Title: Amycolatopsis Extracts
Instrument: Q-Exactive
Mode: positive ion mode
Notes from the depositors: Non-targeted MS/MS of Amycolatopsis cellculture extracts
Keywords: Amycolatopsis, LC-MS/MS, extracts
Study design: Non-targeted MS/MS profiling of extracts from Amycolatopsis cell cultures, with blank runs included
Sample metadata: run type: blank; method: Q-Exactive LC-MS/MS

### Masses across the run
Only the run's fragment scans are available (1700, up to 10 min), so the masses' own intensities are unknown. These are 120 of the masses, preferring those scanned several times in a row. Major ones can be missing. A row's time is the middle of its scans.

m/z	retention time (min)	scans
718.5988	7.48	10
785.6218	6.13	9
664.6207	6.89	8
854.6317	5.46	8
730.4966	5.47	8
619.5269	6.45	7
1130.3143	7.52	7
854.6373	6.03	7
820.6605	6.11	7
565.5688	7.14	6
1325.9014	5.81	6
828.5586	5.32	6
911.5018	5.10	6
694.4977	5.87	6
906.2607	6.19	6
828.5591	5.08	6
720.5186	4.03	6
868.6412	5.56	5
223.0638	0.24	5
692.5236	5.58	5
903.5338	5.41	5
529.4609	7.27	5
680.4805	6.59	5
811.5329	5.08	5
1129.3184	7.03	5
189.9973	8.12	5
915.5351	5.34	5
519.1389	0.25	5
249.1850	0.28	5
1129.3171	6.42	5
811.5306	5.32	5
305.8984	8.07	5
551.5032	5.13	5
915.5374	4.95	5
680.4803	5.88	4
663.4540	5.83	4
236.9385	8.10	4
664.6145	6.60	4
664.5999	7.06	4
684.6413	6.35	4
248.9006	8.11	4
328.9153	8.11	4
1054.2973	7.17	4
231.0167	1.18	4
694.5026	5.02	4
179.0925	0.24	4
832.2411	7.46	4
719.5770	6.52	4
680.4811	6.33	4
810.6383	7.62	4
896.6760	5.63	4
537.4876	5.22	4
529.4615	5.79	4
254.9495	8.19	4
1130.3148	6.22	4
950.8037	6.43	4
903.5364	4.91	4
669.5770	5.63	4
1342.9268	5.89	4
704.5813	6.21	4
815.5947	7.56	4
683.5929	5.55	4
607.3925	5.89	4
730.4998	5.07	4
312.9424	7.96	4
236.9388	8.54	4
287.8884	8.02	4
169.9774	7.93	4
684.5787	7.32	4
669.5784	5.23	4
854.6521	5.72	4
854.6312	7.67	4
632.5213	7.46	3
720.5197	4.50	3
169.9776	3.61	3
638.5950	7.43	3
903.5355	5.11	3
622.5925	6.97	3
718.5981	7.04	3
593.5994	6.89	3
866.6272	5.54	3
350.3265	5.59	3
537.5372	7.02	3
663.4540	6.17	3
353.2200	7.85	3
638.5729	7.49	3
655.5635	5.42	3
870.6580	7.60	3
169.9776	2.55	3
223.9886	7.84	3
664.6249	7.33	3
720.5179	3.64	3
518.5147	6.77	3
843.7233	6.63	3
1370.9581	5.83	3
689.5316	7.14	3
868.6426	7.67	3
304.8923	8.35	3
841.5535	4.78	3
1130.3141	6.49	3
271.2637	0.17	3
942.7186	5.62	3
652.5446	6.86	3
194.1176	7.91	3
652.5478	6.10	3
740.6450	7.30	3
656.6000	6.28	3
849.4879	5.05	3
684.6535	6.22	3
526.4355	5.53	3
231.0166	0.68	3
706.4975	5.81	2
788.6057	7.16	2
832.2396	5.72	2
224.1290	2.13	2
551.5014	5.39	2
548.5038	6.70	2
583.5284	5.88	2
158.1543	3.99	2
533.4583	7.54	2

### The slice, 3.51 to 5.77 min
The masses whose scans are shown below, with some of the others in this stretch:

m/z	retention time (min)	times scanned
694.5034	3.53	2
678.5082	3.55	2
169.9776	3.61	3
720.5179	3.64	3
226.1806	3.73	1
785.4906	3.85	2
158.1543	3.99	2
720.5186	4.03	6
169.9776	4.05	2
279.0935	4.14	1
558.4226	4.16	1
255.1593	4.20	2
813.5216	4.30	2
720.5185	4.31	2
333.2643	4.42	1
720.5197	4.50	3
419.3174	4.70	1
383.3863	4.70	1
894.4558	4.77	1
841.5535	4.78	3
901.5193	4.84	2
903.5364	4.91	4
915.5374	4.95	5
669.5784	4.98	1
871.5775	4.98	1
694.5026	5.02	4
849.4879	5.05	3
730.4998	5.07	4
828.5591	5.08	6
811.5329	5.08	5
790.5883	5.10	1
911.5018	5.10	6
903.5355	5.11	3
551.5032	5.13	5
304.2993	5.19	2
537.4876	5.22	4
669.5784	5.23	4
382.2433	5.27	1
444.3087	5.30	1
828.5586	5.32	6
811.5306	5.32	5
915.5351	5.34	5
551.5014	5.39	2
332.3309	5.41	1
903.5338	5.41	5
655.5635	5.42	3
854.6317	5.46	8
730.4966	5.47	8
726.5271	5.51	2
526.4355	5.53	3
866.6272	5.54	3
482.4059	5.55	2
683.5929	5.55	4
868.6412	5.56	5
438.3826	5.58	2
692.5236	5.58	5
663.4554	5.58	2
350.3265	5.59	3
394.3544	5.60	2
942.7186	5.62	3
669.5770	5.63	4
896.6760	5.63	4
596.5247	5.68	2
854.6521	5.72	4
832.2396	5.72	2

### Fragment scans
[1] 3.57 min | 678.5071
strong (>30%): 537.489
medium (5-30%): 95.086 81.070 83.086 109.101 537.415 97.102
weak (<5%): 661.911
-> PE 31:0, C36H72NO8P, [M+H]+; phosphatidylethanolamine by its class-specific fragments.
Annotated peaks: 537.489: C34H65O4+ | 109.101: C8H13+ | 97.102: C7H13+ | 95.086: C7H11+ | 83.086: C6H11+ | 81.070: C6H9+

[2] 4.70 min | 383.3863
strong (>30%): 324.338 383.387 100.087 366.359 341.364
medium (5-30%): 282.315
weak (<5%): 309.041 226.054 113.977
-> Losses from the precursor: NH3 to 366.359. No confident formula. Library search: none.

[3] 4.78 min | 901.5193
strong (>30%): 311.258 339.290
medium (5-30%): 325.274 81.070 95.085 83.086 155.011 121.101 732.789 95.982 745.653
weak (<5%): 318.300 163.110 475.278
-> Likely formula C43H82O15P2 ([M+H]+, ion C43H83O15P2+). Likely class: Glycerophospholipids.
Chance of each structure for C43H82O15P2 [M+H]+: CCCCCCC=CCCCCCCCC(=O)OCC(O)COP(=O)(O)OCC(O)COP(=O)(O)OCC(O)COC(=O)CCCCCCCC=CCCCCCCCC, p=0.22 | something else, p=0.78
Annotated peaks: 339.290: C21H39O3+ | 325.274: C20H37O3+ | 311.258: C19H35O3+ | 155.011: C3H8O5P+ | 121.101: C9H13+ | 95.085: C7H11+ | 83.086: C6H11+ | 81.070: C6H9+

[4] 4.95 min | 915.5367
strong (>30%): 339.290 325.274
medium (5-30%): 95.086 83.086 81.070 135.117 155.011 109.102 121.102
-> Best ion formula, uncertain: C44H85O15P2+.
Chance of each structure for C44H84O15P2 [M+H]+: CCCCCCCC=CCCCCCCCC(=O)OCC(O)COP(=O)(O)OCC(O)COP(=O)(O)OCC(O)COC(=O)CCCCCCCC=CCCCCCCCC (in silico), p=0.20 | something else, p=0.80
Annotated peaks: 339.290: C21H39O3+ | 325.274: C20H37O3+ | 155.011: C3H8O5P+ | 135.117: C10H15+ | 121.102: C9H13+ | 109.102: C8H13+ | 95.086: C7H11+ | 83.086: C6H11+ | 81.070: C6H9+

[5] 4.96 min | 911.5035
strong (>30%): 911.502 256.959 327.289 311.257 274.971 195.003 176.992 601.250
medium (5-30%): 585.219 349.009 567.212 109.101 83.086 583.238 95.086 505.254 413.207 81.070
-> By mass alone: 109.101 C8H13+, 95.086 C7H11+, 83.086 C6H11+, 81.070 C6H9+. No confident formula. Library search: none.

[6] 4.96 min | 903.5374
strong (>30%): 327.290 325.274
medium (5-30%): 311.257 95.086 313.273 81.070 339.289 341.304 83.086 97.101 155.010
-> By mass alone: 97.101 C7H13+, 95.086 C7H11+, 83.086 C6H11+, 81.070 C6H9+. No confident formula. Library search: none.

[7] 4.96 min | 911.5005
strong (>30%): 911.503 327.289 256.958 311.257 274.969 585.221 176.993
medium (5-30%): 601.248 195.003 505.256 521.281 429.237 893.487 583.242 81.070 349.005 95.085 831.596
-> Losses from the precursor: H2O to 893.487. By mass alone: 81.070 C6H9+. No confident formula. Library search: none.

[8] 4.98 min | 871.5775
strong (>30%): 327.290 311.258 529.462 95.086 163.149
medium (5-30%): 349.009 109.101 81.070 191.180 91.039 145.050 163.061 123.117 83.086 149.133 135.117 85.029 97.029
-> By mass alone: 163.149 C12H19+, 149.133 C11H17+, 135.117 C10H15+, 123.117 C9H15+, 109.101 C8H13+, 95.086 C7H11+, 91.039 C3H7O3+, 85.029 C4H5O2+, 83.086 C6H11+, 81.070 C6H9+. No confident formula. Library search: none.

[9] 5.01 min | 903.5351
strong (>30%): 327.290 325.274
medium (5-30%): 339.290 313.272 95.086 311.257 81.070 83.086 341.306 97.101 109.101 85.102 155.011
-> By mass alone: 109.101 C8H13+, 97.101 C7H13+, 95.086 C7H11+, 85.102 C6H13+, 83.086 C6H11+, 81.070 C6H9+. No confident formula. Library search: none.

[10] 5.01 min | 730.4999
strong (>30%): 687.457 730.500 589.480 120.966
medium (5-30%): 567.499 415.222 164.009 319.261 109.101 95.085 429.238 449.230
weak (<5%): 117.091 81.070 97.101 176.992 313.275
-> Likely formula C37H74NO9P ([M+Na]+, ion C37H74NNaO9P+). Likely class: Glycerophospholipids.
Annotated peaks: 730.500: precursor | 687.457: C35H69NaO9P+ | 589.480: C35H66NaO5+ | 429.238: C20H39NaO6P+ | 415.222: C19H37NaO6P+ | 313.275: C19H37O3+ | 176.992: C3H7NaO5P+ | 164.009: C2H8NNaO4P+ | 117.091: C6H13O2+ | 109.101: C8H13+ | 97.101: C7H13+ | 95.085: C7H11+ | 81.070: C6H9+

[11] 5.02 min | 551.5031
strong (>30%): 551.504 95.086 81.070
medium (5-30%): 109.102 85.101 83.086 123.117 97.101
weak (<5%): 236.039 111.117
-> Best ion formula, uncertain: C35H67O4+. Likely class: Glycerolipids.
Annotated peaks: 551.504: precursor | 123.117: C9H15+ | 111.117: C8H15+ | 109.102: C8H13+ | 97.101: C7H13+ | 95.086: C7H11+ | 85.101: C6H13+ | 83.086: C6H11+ | 81.070: C6H9+

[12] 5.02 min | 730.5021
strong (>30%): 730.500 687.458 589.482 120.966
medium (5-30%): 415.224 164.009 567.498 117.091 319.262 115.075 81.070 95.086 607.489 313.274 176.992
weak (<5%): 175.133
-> Likely formula C37H74NO9P ([M+Na]+, ion C37H74NNaO9P+). Likely class: Glycerophospholipids.
Annotated peaks: 730.500: precursor | 687.458: C35H69NaO9P+ | 607.489: C35H68NaO6+ | 589.482: C35H66NaO5+ | 415.224: C19H37NaO6P+ | 313.274: C19H37O3+ | 176.992: C3H7NaO5P+ | 175.133: C9H19O3+ | 164.009: C2H8NNaO4P+ | 117.091: C6H13O2+ | 115.075: C6H11O2+ | 95.086: C7H11+ | 81.070: C6H9+

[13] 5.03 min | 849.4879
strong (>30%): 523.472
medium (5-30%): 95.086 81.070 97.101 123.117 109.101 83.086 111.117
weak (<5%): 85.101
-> By mass alone: 123.117 C9H15+, 111.117 C8H15+, 109.101 C8H13+, 97.101 C7H13+, 95.086 C7H11+, 83.086 C6H11+, 81.070 C6H9+. No confident formula. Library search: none.

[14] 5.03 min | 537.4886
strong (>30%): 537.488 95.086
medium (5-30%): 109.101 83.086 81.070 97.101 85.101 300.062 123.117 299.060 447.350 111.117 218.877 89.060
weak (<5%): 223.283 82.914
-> Tentative formulas, best first: C34H65O4+, score 0.65. Assuming C34H65O4+: assigned product ions: 123.117 C9H15+, 111.117 C8H15+, 109.101 C8H13+, 97.101 C7H13+, 95.086 C7H11+, 85.101 C6H13+, 83.086 C6H11+, 81.070 C6H9+. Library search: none.

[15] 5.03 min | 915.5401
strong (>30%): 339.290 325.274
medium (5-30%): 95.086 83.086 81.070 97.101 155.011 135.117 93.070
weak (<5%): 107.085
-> Best ion formula, uncertain: C44H85O15P2+.
Chance of each structure for C44H84O15P2 [M+H]+: CCCCCCCC=CCCCCCCCC(=O)OCC(O)COP(=O)(O)OCC(O)COP(=O)(O)OCC(O)COC(=O)CCCCCCCC=CCCCCCCCC (in silico), p=0.20 | something else, p=0.80
Annotated peaks: 339.290: C21H39O3+ | 325.274: C20H37O3+ | 155.011: C3H8O5P+ | 135.117: C10H15+ | 107.085: C8H11+ | 97.101: C7H13+ | 95.086: C7H11+ | 93.070: C7H9+ | 83.086: C6H11+ | 81.070: C6H9+

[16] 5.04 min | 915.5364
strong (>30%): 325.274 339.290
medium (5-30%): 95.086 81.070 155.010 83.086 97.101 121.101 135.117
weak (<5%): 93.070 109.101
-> Best ion formula, uncertain: C44H85O15P2+.
Chance of each structure for C44H84O15P2 [M+H]+: CCCCCCCC=CCCCCCCCC(=O)OCC(O)COP(=O)(O)OCC(O)COP(=O)(O)OCC(O)COC(=O)CCCCCCCC=CCCCCCCCC (in silico), p=0.20 | something else, p=0.80
Annotated peaks: 339.290: C21H39O3+ | 325.274: C20H37O3+ | 155.010: C3H8O5P+ | 135.117: C10H15+ | 121.101: C9H13+ | 109.101: C8H13+ | 97.101: C7H13+ | 95.086: C7H11+ | 93.070: C7H9+ | 83.086: C6H11+ | 81.070: C6H9+

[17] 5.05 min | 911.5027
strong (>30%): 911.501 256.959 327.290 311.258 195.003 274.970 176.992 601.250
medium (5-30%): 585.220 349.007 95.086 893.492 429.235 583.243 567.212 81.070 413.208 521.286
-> Losses from the precursor: H2O to 893.492. By mass alone: 95.086 C7H11+, 81.070 C6H9+. No confident formula. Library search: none.

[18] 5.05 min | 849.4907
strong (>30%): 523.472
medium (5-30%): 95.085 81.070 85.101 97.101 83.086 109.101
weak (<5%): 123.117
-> Likely the lipid PI 32:0 (C41H79O13P, [M+K]+). Another ion of the same compound would help confirm this.
Annotated peaks: 523.472: C33H63O4+ | 123.117: C9H15+ | 109.101: C8H13+ | 97.101: C7H13+ | 95.085: C7H11+ | 85.101: C6H13+ | 83.086: C6H11+ | 81.070: C6H9+

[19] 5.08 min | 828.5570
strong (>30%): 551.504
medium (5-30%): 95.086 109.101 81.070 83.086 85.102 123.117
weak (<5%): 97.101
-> Comes out with scan 18, and the two masses fit one molecule, C41H79O13P, as [M+K]+ there and [M+NH4]+ here. So this ion is probably C41H83NO13P+.
Annotated peaks: 551.504: C35H67O4+ | 123.117: C9H15+ | 109.101: C8H13+ | 97.101: C7H13+ | 95.086: C7H11+ | 85.102: C6H13+ | 83.086: C6H11+ | 81.070: C6H9+

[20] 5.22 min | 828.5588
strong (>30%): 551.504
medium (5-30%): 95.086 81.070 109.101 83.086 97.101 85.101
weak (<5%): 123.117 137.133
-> Level 3: PI 32:0 | C41H79O13P | [M+NH4]+. Only the total of carbons and double bonds is known.
Annotated peaks: 551.504: C35H67O4+ | 137.133: C10H17+ | 123.117: C9H15+ | 109.101: C8H13+ | 97.101: C7H13+ | 95.086: C7H11+ | 85.101: C6H13+ | 83.086: C6H11+ | 81.070: C6H9+

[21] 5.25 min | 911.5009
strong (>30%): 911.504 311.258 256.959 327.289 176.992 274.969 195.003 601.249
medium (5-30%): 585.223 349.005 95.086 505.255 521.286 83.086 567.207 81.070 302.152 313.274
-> By mass alone: 95.086 C7H11+, 83.086 C6H11+, 81.070 C6H9+. No confident formula. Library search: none.

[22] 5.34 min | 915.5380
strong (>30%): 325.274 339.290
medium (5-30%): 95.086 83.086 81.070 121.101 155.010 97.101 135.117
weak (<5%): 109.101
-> Best ion formula, uncertain: C44H85O15P2+.
Chance of each structure for C44H84O15P2 [M+H]+: CCCCCCCC=CCCCCCCCC(=O)OCC(O)COP(=O)(O)OCC(O)COP(=O)(O)OCC(O)COC(=O)CCCCCCCC=CCCCCCCCC (in silico), p=0.20 | something else, p=0.80
Annotated peaks: 339.290: C21H39O3+ | 325.274: C20H37O3+ | 155.010: C3H8O5P+ | 135.117: C10H15+ | 121.101: C9H13+ | 109.101: C8H13+ | 97.101: C7H13+ | 95.086: C7H11+ | 83.086: C6H11+ | 81.070: C6H9+

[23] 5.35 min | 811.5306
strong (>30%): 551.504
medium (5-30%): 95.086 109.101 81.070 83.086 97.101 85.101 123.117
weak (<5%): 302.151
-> Comes out with scan 20, and the two masses fit one molecule, C41H79O13P, as [M+NH4]+ there and [M+H]+ here. That would make the ion C41H80O13P+.
Annotated peaks: 551.504: C35H67O4+ | 123.117: C9H15+ | 109.101: C8H13+ | 97.101: C7H13+ | 95.086: C7H11+ | 85.101: C6H13+ | 83.086: C6H11+ | 81.070: C6H9+

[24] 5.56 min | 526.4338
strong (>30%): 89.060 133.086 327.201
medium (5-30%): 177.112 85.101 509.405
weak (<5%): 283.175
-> Likely formula C27H56O8 ([M+NH4]+, ion C27H60NO8+).
Chance of each structure for C27H56O8 [M+NH4]+: CCCCCCCCCCCCCOCCOCCOCCOCCOCCOCCOCCO, p=0.19 | CCCCCCCCCCCC(C)OCCOCCOCCOCCOCCOCCOCCO (in silico), p=0.10 | something else, p=0.71
Annotated peaks: 509.405: C27H57O8+ | 327.201: C14H31O8+ | 283.175: C12H27O7+ | 85.101: C6H13+

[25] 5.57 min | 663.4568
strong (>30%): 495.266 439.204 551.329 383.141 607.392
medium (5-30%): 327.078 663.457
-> Neutral formula C42H63O4P ([M+H]+); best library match Tris(2,4-di-tert-butylphenyl)phosphate, SMILES CC(C)(C)c1ccc(OP(=O)(Oc2ccc(C(C)(C)C)cc2C(C)(C)C)Oc2ccc(C(C)(C)C)cc2C(C)(C)C)c(C(C)(C)C)c1. (Organic acids and derivatives / Organic phosphoric acids and derivatives).
Annotated peaks: 663.457: precursor | 607.392: C38H56O4P+ | 551.329: C34H48O4P+ | 495.266: C30H40O4P+ | 439.204: C26H32O4P+ | 383.141: C22H24O4P+

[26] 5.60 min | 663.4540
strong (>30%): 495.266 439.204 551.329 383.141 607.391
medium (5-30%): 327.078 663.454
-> Neutral formula C42H63O4P ([M+H]+); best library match Tris(2,4-di-tert-butylphenyl)phosphate, SMILES CC(C)(C)c1ccc(OP(=O)(Oc2ccc(C(C)(C)C)cc2C(C)(C)C)Oc2ccc(C(C)(C)C)cc2C(C)(C)C)c(C(C)(C)C)c1.
Annotated peaks: 663.454: precursor | 607.391: C38H56O4P+ | 551.329: C34H48O4P+ | 495.266: C30H40O4P+ | 439.204: C26H32O4P+ | 383.141: C22H24O4P+

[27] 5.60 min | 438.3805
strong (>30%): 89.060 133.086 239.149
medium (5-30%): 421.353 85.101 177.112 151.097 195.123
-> Likely formula C23H48O6 ([M+NH4]+, ion C23H52NO6+). Likely class: Organooxygen compounds.
Annotated peaks: 421.353: C23H49O6+ | 239.149: C10H23O6+ | 195.123: C8H19O5+ | 151.097: C6H15O4+ | 85.101: C6H13+

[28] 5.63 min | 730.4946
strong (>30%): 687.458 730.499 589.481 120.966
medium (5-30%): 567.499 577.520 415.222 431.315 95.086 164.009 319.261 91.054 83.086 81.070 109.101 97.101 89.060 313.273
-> Likely formula C37H74NO9P ([M+Na]+, ion C37H74NNaO9P+). Likely class: Glycerophospholipids.
Annotated peaks: 730.499: precursor | 687.458: C35H69NaO9P+ | 589.481: C35H66NaO5+ | 415.222: C19H37NaO6P+ | 319.261: C19H36NaO2+ | 313.273: C19H37O3+ | 164.009: C2H8NNaO4P+ | 109.101: C8H13+ | 97.101: C7H13+ | 95.086: C7H11+ | 91.054: C7H7+ | 83.086: C6H11+ | 81.070: C6H9+

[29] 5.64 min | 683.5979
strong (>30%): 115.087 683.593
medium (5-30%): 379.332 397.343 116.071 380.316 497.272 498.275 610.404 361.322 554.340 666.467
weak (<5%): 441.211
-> Likely formula C40H78N2O6 ([M+H]+, ion C40H79N2O6+). Likely class: Carboxylic acids and derivatives.
Annotated peaks: 683.593: precursor | 397.343: C23H45N2O3+ | 380.316: C23H42NO3+ | 379.332: C23H43N2O2+ | 361.322: C23H41N2O+ | 116.071: C5H10NO2+ | 115.087: C5H11N2O+

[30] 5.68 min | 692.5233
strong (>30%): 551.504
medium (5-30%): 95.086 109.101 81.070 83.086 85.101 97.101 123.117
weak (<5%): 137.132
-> Fragments are those of a phosphatidylethanolamine. Mass fits PE 32:0, C37H74NO8P, as [M+H]+.
Annotated peaks: 551.504: C35H67O4+ | 137.132: C10H17+ | 123.117: C9H15+ | 109.101: C8H13+ | 97.101: C7H13+ | 95.086: C7H11+ | 85.101: C6H13+ | 83.086: C6H11+ | 81.070: C6H9+

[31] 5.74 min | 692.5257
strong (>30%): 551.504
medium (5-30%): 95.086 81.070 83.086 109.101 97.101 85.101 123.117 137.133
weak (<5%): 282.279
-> Lipid: PE 32:0 (C37H74NO8P, [M+H]+).
Annotated peaks: 551.504: C35H67O4+ | 282.279: C18H36NO+ | 137.133: C10H17+ | 123.117: C9H15+ | 109.101: C8H13+ | 97.101: C7H13+ | 95.086: C7H11+ | 85.101: C6H13+ | 83.086: C6H11+ | 81.070: C6H9+

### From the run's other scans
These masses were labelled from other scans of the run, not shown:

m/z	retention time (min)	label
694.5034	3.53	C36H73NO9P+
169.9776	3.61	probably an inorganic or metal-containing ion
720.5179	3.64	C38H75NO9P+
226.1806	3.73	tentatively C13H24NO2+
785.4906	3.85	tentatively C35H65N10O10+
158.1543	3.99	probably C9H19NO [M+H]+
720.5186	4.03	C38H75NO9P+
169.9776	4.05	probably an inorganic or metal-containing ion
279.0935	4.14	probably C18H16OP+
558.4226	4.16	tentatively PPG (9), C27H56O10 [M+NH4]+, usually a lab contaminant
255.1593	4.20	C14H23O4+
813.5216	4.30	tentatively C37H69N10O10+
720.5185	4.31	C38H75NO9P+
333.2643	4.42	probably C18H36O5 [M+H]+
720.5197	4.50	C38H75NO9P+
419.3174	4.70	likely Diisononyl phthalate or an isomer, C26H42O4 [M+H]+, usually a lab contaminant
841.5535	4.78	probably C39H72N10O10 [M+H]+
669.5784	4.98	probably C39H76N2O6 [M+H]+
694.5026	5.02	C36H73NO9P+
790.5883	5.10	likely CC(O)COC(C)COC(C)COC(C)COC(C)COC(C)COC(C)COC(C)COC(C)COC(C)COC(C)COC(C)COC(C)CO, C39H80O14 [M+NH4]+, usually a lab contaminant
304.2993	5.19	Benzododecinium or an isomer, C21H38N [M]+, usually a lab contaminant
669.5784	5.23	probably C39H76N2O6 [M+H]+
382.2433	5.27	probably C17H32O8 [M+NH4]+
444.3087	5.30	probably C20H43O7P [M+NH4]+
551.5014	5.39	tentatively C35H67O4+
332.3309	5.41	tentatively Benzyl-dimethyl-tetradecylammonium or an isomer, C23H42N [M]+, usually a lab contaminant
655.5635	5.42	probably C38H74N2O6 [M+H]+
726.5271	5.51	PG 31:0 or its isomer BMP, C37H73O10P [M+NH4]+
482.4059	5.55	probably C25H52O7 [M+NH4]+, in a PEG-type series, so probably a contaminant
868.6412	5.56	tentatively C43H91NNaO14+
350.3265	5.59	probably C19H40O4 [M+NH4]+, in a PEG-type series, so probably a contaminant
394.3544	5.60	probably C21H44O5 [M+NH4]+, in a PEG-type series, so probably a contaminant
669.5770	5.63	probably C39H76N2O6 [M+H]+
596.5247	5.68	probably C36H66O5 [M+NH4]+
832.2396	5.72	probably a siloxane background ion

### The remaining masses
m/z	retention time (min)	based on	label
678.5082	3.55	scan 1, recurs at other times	PE 31:0, C36H72NO8P [M+H]+ (perhaps background, or a peak's tail)
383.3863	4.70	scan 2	unknown
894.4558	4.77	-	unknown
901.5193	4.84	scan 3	probably C43H82O15P2 [M+H]+
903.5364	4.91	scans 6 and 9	unknown
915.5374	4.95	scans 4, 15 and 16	tentatively C44H85O15P2+
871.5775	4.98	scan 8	unknown
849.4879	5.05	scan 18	likely PI 32:0, C41H79O13P [M+K]+
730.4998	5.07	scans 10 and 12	probably C37H74NO9P [M+Na]+
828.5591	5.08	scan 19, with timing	probably [M+NH4]+ of the molecule that gives 849.4879 (likely PI 32:0)
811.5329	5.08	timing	probably [M+H]+ of the molecule that gives 849.4879 (likely PI 32:0)
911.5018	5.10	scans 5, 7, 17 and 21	unknown
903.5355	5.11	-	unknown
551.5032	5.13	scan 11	tentatively C35H67O4+
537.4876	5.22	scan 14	unknown
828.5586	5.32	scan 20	PI 32:0, C41H79O13P [M+NH4]+
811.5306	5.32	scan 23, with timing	probably [M+H]+ of the molecule that gives 828.5586 (PI 32:0)
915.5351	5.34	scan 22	tentatively C44H85O15P2+
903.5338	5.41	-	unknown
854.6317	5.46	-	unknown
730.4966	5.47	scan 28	probably C37H74NO9P [M+Na]+
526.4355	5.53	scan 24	probably C27H56O8 [M+NH4]+, in a PEG-type series, so probably a contaminant
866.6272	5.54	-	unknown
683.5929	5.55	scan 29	probably C40H78N2O6 [M+H]+
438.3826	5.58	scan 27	probably C23H48O6 [M+NH4]+, in a PEG-type series, so probably a contaminant
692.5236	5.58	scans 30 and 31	PE 32:0, C37H74NO8P [M+H]+
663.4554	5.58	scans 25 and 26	putatively Tris(2,4-di-tert-butylphenyl)phosphate, C42H63O4P [M+H]+, usually a lab contaminant
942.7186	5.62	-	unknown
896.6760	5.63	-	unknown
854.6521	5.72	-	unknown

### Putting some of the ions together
- At 5.05 min, 3 masses probably come from one molecule, likely PI 32:0 (C41H79O13P): 849.4879 [M+K]+, 811.5329 [M+H]+ and 828.5591 [M+NH4]+.
- At 5.32 min, 2 masses probably come from one molecule, PI 32:0 (C41H79O13P): 828.5586 [M+NH4]+ and 811.5306 [M+H]+.